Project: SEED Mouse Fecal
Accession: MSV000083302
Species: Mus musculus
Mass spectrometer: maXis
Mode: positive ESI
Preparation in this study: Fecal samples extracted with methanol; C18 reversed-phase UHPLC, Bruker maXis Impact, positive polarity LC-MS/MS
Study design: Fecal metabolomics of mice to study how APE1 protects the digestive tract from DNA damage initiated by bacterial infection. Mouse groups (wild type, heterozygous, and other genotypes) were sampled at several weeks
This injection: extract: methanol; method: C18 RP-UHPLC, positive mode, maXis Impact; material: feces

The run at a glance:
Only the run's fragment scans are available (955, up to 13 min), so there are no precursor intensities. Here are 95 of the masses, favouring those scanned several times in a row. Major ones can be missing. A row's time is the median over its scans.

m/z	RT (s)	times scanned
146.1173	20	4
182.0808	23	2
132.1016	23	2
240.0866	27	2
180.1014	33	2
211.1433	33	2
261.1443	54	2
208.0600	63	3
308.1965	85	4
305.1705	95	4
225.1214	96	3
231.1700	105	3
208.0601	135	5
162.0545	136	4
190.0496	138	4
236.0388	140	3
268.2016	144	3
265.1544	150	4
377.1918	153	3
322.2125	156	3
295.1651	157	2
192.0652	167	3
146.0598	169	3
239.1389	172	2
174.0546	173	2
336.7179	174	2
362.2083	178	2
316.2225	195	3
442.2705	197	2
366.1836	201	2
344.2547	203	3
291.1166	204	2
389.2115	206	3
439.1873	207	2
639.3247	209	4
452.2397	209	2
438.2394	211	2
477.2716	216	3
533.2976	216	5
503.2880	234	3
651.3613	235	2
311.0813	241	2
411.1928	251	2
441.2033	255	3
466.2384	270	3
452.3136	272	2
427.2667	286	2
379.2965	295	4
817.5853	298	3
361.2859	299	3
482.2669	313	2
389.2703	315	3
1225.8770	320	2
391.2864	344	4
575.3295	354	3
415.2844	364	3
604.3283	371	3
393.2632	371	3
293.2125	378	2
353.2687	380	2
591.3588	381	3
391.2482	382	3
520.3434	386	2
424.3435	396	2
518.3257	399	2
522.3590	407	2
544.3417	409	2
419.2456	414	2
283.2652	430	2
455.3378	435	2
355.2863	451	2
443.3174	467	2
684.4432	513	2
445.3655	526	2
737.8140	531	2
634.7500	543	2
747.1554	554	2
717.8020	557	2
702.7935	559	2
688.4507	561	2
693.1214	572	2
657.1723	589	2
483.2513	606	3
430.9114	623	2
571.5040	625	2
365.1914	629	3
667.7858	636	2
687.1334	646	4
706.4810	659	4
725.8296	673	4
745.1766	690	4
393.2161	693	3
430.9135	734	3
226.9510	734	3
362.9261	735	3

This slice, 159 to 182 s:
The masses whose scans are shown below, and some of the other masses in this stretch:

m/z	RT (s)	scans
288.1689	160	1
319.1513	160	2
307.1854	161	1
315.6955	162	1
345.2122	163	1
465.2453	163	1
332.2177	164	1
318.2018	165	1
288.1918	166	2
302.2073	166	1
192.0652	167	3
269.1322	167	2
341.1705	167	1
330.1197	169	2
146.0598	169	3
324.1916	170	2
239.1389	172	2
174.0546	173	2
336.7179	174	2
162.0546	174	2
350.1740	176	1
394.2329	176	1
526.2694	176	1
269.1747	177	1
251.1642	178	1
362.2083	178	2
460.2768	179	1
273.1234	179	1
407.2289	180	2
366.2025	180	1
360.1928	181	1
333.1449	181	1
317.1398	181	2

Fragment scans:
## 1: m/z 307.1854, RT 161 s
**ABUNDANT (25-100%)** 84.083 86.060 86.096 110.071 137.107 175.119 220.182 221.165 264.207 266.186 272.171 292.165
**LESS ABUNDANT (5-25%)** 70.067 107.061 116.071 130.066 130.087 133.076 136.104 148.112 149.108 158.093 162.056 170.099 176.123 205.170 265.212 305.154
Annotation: Fragments with one fitting formula: 130.066 C9H8N+, 116.071 C5H10NO2+, 86.096 C5H12N+, 86.060 C4H8NO+, 70.067 C4H8N+. Commonly read as 130.066 (indole methylene), 86.096 (leucine or isoleucine immonium), though other structures fit.

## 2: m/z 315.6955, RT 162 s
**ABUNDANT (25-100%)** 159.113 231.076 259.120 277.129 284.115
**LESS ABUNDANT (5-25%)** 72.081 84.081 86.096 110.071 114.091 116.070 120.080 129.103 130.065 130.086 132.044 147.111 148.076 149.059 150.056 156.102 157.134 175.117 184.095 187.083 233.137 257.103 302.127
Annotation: Fragments with one fitting formula: 86.096 C5H12N+, 84.081 C5H10N+, 72.081 C4H10N+. Commonly read as 86.096 (leucine or isoleucine immonium), 84.081 (lysine or pipecolate immonium), though other structures fit.

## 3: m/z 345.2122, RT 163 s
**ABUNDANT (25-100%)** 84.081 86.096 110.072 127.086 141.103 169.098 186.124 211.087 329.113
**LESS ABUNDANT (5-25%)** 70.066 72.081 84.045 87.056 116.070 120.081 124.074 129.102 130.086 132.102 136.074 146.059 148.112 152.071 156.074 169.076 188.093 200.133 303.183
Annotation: Likely formula C15H28N4O5 ([M+H]+, ion C15H29N4O5+). This scan alone may not settle the call. Estimated probability 0.88.
Structure candidates for C15H28N4O5 [M+H]+, most likely first: Asn-Val-Leu, CC(C)CC(NC(=O)C(NC(=O)C(N)CC(N)=O)C(C)C)C(=O)O: 0.15; Asn-Val-Ile, CCC(C)C(NC(=O)C(NC(=O)C(N)CC(N)=O)C(C)C)C(=O)O: 0.04; something else: 0.81
Fragment ions: 70.066: C4H8N+; 72.081: C4H10N+; 84.045: C4H6NO+; 84.081: C5H10N+; 86.096: C5H12N+; 87.056: C3H7N2O+; 110.072: C5H8N3+; 116.070: C5H10NO2+; 120.081: C8H10N+; 127.086: C6H11N2O+; 129.102: C6H13N2O+; 130.086: C6H12NO2+; 132.102: C6H14NO2+; 141.103: C7H13N2O+; 148.112: C10H14N+ (C5H15N3O5 lost); 152.071: C8H10NO2+ (C7H19N3O3 lost); 169.076: C11H9N2+; 169.098: C8H13N2O2+ (C7H16N2O3 lost); 186.124: C8H16N3O2+ (C7H13NO3 lost); 188.093: C8H14NO4+ (C7H15N3O lost)

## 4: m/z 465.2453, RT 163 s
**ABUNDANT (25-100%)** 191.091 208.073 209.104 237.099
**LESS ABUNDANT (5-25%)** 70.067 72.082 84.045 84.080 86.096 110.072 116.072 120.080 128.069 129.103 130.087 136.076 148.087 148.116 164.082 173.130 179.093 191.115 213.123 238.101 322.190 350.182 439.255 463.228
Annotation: Formula candidates: C20H37N2O10+ 0.10. Fragments with one fitting formula: 116.072 C5H10NO2+, 86.096 C5H12N+, 84.080 C5H10N+, 72.082 C4H10N+, 70.067 C4H8N+. Commonly read as 86.096 (leucine or isoleucine immonium), 84.080 (lysine or pipecolate immonium), though other structures fit.

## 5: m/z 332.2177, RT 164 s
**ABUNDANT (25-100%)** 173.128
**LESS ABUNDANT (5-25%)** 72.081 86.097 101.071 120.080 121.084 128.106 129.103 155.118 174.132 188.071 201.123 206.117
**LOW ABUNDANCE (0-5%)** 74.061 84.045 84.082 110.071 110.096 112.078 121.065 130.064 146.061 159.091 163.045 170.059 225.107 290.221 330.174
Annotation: Likely formula C15H29N3O5 ([M+H]+, ion C15H30N3O5+). Estimated probability 0.96.
Structure candidates for C15H29N3O5 [M+H]+, most likely first: Thr-Val-Ile, CCC(C)C(NC(=O)C(NC(=O)C(N)C(C)O)C(C)C)C(=O)O: 0.19; Thr-Val-Leu, CC(C)CC(NC(=O)C(NC(=O)C(N)C(C)O)C(C)C)C(=O)O: 0.17; something else: 0.64
Fragment ions: 72.081: C4H10N+; 86.097: C5H12N+; 101.071: C4H9N2O+; 120.080: C8H10N+; 128.106: C7H14NO+; 129.103: C6H13N2O+; 155.118: C8H15N2O+ (C7H15NO4 lost); 173.128: C8H17N2O2+ (C7H13NO3 lost); 201.123: C9H17N2O3+ (C6H13NO2 lost); 206.117: C12H16NO2+

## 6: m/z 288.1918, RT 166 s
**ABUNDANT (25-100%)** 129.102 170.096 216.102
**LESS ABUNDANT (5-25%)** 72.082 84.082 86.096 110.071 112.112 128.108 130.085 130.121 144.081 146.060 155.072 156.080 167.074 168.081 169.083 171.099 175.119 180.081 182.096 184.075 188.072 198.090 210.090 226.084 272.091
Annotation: Likely formula C13H25N3O4 ([M+H]+, ion C13H26N3O4+). Estimated probability 0.75.
Fragment ions: 72.082: C4H10N+; 84.082: C5H10N+; 86.096: C5H12N+; 110.071: C5H8N3+ (C8H18O4 lost); 112.112: C7H14N+ (C6H12N2O4 lost); 128.108: C7H14NO+ (C6H12N2O3 lost); 129.102: C6H13N2O+ (C7H13NO3 lost); 130.085: C6H12NO2+ (C7H14N2O2 lost); 130.121: C7H16NO+ (C6H10N2O3 lost); 144.081: C10H10N+; 146.060: C9H8NO+; 155.072: C8H11O3+ (C5H15N3O lost); 156.080: C11H10N+; 170.096: C12H12N+

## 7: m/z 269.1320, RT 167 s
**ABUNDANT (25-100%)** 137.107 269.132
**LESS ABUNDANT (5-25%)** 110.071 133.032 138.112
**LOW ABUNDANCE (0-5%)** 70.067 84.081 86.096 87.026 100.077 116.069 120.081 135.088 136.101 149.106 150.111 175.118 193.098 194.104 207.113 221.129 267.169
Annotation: Formula candidates: C13H21N2O2S+ 0.16.

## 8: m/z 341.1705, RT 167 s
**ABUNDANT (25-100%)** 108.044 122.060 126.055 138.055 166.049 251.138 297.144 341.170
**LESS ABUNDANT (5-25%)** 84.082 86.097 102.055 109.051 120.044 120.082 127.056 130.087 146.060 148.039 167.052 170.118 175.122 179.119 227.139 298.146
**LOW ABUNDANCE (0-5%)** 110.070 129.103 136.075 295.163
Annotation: Tentative composition C16H25N2O6+. May be an in-source fragment. Estimated probability 0.77.
Fragment ions: 84.082: C5H10N+; 86.097: C5H12N+; 102.055: C4H8NO2+; 108.044: C6H6NO+; 109.051: C3H9O4+; 120.044: C7H6NO+; 120.082: C8H10N+; 122.060: C7H8NO+; 126.055: C6H8NO2+; 129.103: C6H13N2O+; 130.087: C6H12NO2+; 136.075: C8H10NO+; 138.055: C7H8NO2+; 146.060: C9H8NO+ (C7H17NO5 lost); 148.039: C8H6NO2+ (C8H19NO4 lost); 166.049: C8H8NO3+ (C8H17NO3 lost); 170.118: C9H16NO2+ (C7H9NO4 lost); 175.122: C11H15N2+ (C5H10O6 lost); 179.119: C10H15N2O+ (C6H10O5 lost); 227.139: C11H19N2O3+ (C5H6O3 lost); 251.138: C13H19N2O3+ (C3H6O3 lost); 297.144: C14H21N2O5+ (C2H4O lost); 341.170: C16H25N2O6+ precursor

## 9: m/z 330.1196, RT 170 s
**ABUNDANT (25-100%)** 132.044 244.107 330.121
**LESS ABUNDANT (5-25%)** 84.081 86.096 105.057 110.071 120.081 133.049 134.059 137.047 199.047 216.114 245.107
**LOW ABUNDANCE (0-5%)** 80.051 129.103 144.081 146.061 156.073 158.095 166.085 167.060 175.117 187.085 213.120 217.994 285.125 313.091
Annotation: Likely formula C15H15N5O4 ([M+H]+, ion C15H16N5O4+). This scan alone may not settle the call. Estimated probability 0.70.
Fragment ions: 84.081: C5H10N+; 110.071: C5H8N3+; 120.081: C8H10N+; 132.044: C8H6NO+ (C7H10N4O3 lost); 134.059: C8H8NO+ (C7H8N4O3 lost); 137.047: C5H5N4O+ (C10H11NO3 lost); 144.081: C10H10N+ (C5H6N4O4 lost); 146.061: C9H8NO+ (C6H8N4O3 lost); 167.060: C11H7N2+ (C4H9N3O4 lost); 199.047: C6H7N4O4+ (C9H9N lost); 216.114: C12H14N3O+ (C3H2N2O3 lost); 245.107: C12H13N4O2+ (C3H3NO2 lost); 313.091: C15H13N4O4+ (NH3 lost); 330.121: C15H16N5O4+ precursor

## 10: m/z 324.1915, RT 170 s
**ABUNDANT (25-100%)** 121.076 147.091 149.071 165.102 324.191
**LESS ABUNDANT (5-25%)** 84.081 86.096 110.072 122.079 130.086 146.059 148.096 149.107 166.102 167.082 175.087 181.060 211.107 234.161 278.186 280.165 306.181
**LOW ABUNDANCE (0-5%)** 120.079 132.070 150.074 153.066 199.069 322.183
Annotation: Likely formula C16H25N3O4 ([M+H]+, ion C16H26N3O4+). Estimated probability 0.78.
Fragment ions: 84.081: C5H10N+; 86.096: C5H12N+; 110.072: C5H8N3+; 121.076: C7H9N2+; 130.086: C6H12NO2+ (C10H14N2O2 lost); 146.059: C9H8NO+ (C7H18N2O3 lost); 147.091: C9H11N2+ (C7H15NO4 lost); 149.071: C8H9N2O+ (C8H17NO3 lost); 149.107: C9H13N2+ (C7H13NO4 lost); 153.066: C7H9N2O2+ (C9H17NO2 lost); 165.102: C9H13N2O+ (C7H13NO3 lost); 167.082: C8H11N2O2+ (C8H15NO2 lost); 175.087: C10H11N2O+ (C6H15NO3 lost); 181.060: C8H9N2O3+ (C8H17NO lost); 211.107: C10H15N2O3+ (C6H11NO lost); 234.161: C13H20N3O+ (C3H6O3 lost); 278.186: C15H24N3O2+ (CH2O2 lost); 280.165: C14H22N3O3+ (C2H4O lost); 306.181: C16H24N3O3+ (H2O lost); 324.191: C16H26N3O4+ precursor

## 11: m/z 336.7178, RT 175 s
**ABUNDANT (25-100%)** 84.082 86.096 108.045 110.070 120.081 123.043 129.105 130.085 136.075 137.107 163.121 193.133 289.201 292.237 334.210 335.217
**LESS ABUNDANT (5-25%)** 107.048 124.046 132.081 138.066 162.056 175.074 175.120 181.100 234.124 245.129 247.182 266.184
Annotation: Fragments with one fitting formula: 86.096 C5H12N+, 84.082 C5H10N+. Commonly read as 86.096 (leucine or isoleucine immonium), 84.082 (lysine or pipecolate immonium), though other structures fit.

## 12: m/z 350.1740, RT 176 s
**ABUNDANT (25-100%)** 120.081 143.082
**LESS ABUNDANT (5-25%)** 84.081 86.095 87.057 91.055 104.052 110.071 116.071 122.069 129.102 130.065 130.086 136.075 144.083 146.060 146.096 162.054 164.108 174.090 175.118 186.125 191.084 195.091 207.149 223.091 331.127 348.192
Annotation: Tentative composition C14H28N3O5S+. This scan alone may not settle the call. Estimated probability 0.72.
Structure candidates for C14H27N3O5S [M+H]+, most likely first: Ser-Leu-Met, CSCCC(NC(=O)C(CC(C)C)NC(=O)C(N)CO)C(=O)O: 0.06; Leu-Ser-Met, CSCCC(NC(=O)C(CO)NC(=O)C(N)CC(C)C)C(=O)O: 0.03; Ser-Ile-Met, CCC(C)C(NC(=O)C(N)CO)C(=O)NC(CCSC)C(=O)O: 0.03; Ile-Ser-Met, CCC(C)C(N)C(=O)NC(CO)C(=O)NC(CCSC)C(=O)O: 0.03; something else: 0.85
Fragment ions: 84.081: C5H10N+; 86.095: C5H12N+; 87.057: C3H7N2O+; 91.055: C7H7+; 104.052: C4H10NS+; 110.071: C5H8N3+; 116.071: C5H10NO2+; 120.081: C8H10N+; 129.102: C6H13N2O+; 130.065: C9H8N+; 130.086: C6H12NO2+; 136.075: C8H10NO+; 143.082: C6H11N2O2+; 146.060: C9H8NO+; 146.096: C10H12N+; 164.108: C10H14NO+; 186.125: C8H16N3O2+ (C6H12O3S lost); 207.149: C12H19N2O+; 223.091: C11H15N2OS+

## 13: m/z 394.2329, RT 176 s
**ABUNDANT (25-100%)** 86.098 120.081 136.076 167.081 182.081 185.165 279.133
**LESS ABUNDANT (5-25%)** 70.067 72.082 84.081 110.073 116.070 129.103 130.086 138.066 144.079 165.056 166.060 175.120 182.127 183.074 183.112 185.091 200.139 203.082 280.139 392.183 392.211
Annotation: Likely formula C20H31N3O5 ([M+H]+, ion C20H32N3O5+). Estimated probability 0.86. Class: Polypeptides. This scan alone may not settle the call.
Fragment ions: 70.067: C4H8N+; 72.082: C4H10N+; 84.081: C5H10N+; 86.098: C5H12N+; 116.070: C5H10NO2+; 120.081: C8H10N+; 129.103: C6H13N2O+; 130.086: C6H12NO2+; 136.076: C8H10NO+; 138.066: C6H8N3O+; 165.056: C9H9O3+; 166.060: C7H8N3O2+; 167.081: C8H11N2O2+; 182.081: C9H12NO3+; 183.112: C9H15N2O2+; 185.091: C8H13N2O3+; 185.165: C10H21N2O+; 200.139: C9H18N3O2+ (C11H14O3 lost); 203.082: C11H11N2O2+ (C9H21NO3 lost); 279.133: C14H19N2O4+ (C6H13NO lost)

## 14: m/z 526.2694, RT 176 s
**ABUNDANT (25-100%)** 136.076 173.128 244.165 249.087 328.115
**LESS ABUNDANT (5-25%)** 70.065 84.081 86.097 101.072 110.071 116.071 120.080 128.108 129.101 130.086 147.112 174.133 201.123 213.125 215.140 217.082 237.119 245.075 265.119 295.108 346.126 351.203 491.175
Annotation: Fragments with one fitting formula: 147.112 C6H15N2O2+, 116.071 C5H10NO2+, 101.072 C4H9N2O+, 86.097 C5H12N+, 84.081 C5H10N+, 70.065 C4H8N+.

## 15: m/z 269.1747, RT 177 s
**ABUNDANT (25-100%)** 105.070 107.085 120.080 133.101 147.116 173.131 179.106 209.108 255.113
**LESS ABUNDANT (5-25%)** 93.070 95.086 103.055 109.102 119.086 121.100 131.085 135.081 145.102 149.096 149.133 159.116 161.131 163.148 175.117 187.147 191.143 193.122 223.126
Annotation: No confident match or formula.

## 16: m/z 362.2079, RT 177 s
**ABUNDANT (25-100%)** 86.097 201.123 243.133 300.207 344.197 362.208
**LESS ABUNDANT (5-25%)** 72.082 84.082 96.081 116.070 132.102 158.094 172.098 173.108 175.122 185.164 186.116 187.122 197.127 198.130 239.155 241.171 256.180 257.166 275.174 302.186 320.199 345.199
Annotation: Tentative composition C19H28N3O4+. This spectrum alone may not be enough to confirm it. Estimated probability 0.71.
Structure candidates for C19H27N3O4 [M+H]+, most likely first: Val-Phe-Pro, CC(C)C(N)C(=O)NC(Cc1ccccc1)C(=O)N1CCCC1C(=O)O: 0.35; something else: 0.65
Fragment ions: 72.082: C4H10N+; 84.082: C5H10N+; 86.097: C5H12N+; 96.081: C6H10N+; 116.070: C5H10NO2+; 132.102: C6H14NO2+; 158.094: C6H12N3O2+; 172.098: C8H14NO3+ (C11H14N2O lost); 173.108: C11H13N2+ (C8H15NO4 lost); 175.122: C11H15N2+ (C8H13NO4 lost); 185.164: C10H21N2O+ (C9H7NO3 lost); 187.122: C12H15N2+ (C7H13NO4 lost); 197.127: C10H17N2O2+ (C9H11NO2 lost); 198.130: C14H16N+ (C5H12N2O4 lost); 201.123: C9H17N2O3+ (C10H11NO lost); 239.155: C16H19N2+ (C3H9NO4 lost); 241.171: C16H21N2+ (C3H7NO4 lost); 243.133: C11H19N2O4+ (C8H9N lost); 257.166: C16H21N2O+ (C3H7NO3 lost); 275.174: C16H23N2O2+ (C3H5NO2 lost); 300.207: C18H26N3O+ (CH2O3 lost); 302.186: C17H24N3O2+ (C2H4O2 lost); 320.199: C17H26N3O3+ (C2H2O lost); 344.197: C19H26N3O3+ (H2O lost); 362.208: C19H28N3O4+ precursor

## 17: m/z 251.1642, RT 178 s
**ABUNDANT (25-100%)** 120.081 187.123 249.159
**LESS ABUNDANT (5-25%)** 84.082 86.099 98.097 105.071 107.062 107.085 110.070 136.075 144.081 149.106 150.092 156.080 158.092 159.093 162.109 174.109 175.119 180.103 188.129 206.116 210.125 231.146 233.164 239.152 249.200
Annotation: Fragments with one fitting formula: 105.071 C8H9+, 98.097 C6H12N+, 84.082 C5H10N+. Commonly read as 84.082 (lysine or pipecolate immonium), though other structures fit.

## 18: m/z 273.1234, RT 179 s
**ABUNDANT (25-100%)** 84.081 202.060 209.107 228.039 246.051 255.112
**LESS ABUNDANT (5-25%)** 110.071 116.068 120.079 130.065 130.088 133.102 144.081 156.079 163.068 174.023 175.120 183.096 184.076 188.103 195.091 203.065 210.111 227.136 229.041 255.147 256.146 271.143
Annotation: Losses from the precursor: H2O to 255.112, CH2O2 + H2O to 209.107, C5H7NO3 to 144.081. Fragments with one fitting formula: 133.102 C10H13+, 84.081 C5H10N+. Commonly read as 84.081 (lysine or pipecolate immonium), though other structures fit.

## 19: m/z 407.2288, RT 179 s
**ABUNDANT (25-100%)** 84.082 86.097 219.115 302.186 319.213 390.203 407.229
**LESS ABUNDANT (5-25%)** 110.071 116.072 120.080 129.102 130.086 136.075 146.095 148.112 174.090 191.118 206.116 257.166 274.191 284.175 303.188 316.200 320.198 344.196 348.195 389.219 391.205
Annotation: The ion is C20H31N4O5+. This scan alone may not settle the call. Estimated probability 0.97.
Fragment ions: 84.082: C5H10N+; 86.097: C5H12N+; 110.071: C5H8N3+; 116.072: C5H10NO2+; 120.080: C8H10N+; 129.102: C6H13N2O+; 130.086: C6H12NO2+; 136.075: C8H10NO+; 148.112: C10H14N+; 191.118: C11H15N2O+; 219.115: C12H15N2O2+ (C8H16N2O3 lost); 257.166: C16H21N2O+ (C4H10N2O4 lost); 274.191: C16H24N3O+ (C4H7NO4 lost); 284.175: C17H22N3O+ (C3H9NO4 lost); 302.186: C17H24N3O2+ (C3H7NO3 lost); 319.213: C17H27N4O2+ (C3H4O3 lost); 320.198: C17H26N3O3+ (C3H5NO2 lost); 344.196: C19H26N3O3+ (CH5NO2 lost); 348.195: C18H26N3O4+ (C2H5NO lost); 389.219: C20H29N4O4+ (H2O lost); 390.203: C20H28N3O5+ (NH3 lost); 407.229: C20H31N4O5+ precursor

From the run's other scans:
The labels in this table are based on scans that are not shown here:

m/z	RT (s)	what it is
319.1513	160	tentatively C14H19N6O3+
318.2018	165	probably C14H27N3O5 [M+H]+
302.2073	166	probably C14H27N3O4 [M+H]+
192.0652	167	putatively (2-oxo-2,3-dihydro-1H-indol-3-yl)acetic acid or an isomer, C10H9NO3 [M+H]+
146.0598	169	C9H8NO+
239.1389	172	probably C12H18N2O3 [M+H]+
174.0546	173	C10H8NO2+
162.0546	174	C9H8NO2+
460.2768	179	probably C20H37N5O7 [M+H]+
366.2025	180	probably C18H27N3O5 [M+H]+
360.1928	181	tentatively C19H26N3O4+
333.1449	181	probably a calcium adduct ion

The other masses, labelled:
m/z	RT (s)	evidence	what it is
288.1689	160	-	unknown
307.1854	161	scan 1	unknown
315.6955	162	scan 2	unknown
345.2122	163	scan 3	probably C15H28N4O5 [M+H]+
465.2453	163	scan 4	unknown
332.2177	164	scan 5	probably C15H29N3O5 [M+H]+
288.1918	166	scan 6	probably C13H25N3O4 [M+H]+
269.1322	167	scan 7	unknown
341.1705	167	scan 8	tentatively C16H25N2O6+
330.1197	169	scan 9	probably C15H15N5O4 [M+H]+
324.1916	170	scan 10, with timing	probably C16H25N3O4 [M+H]+, though it may just be [M+Na]+ of the molecule that gives 302.2073 (C14H27N3O4)
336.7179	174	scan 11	unknown
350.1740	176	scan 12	tentatively C14H28N3O5S+
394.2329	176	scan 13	probably C20H31N3O5 [M+H]+
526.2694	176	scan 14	unknown
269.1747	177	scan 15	unknown
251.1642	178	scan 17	unknown
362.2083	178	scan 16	tentatively C19H28N3O4+
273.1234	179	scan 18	unknown
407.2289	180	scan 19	probably C20H31N4O5+
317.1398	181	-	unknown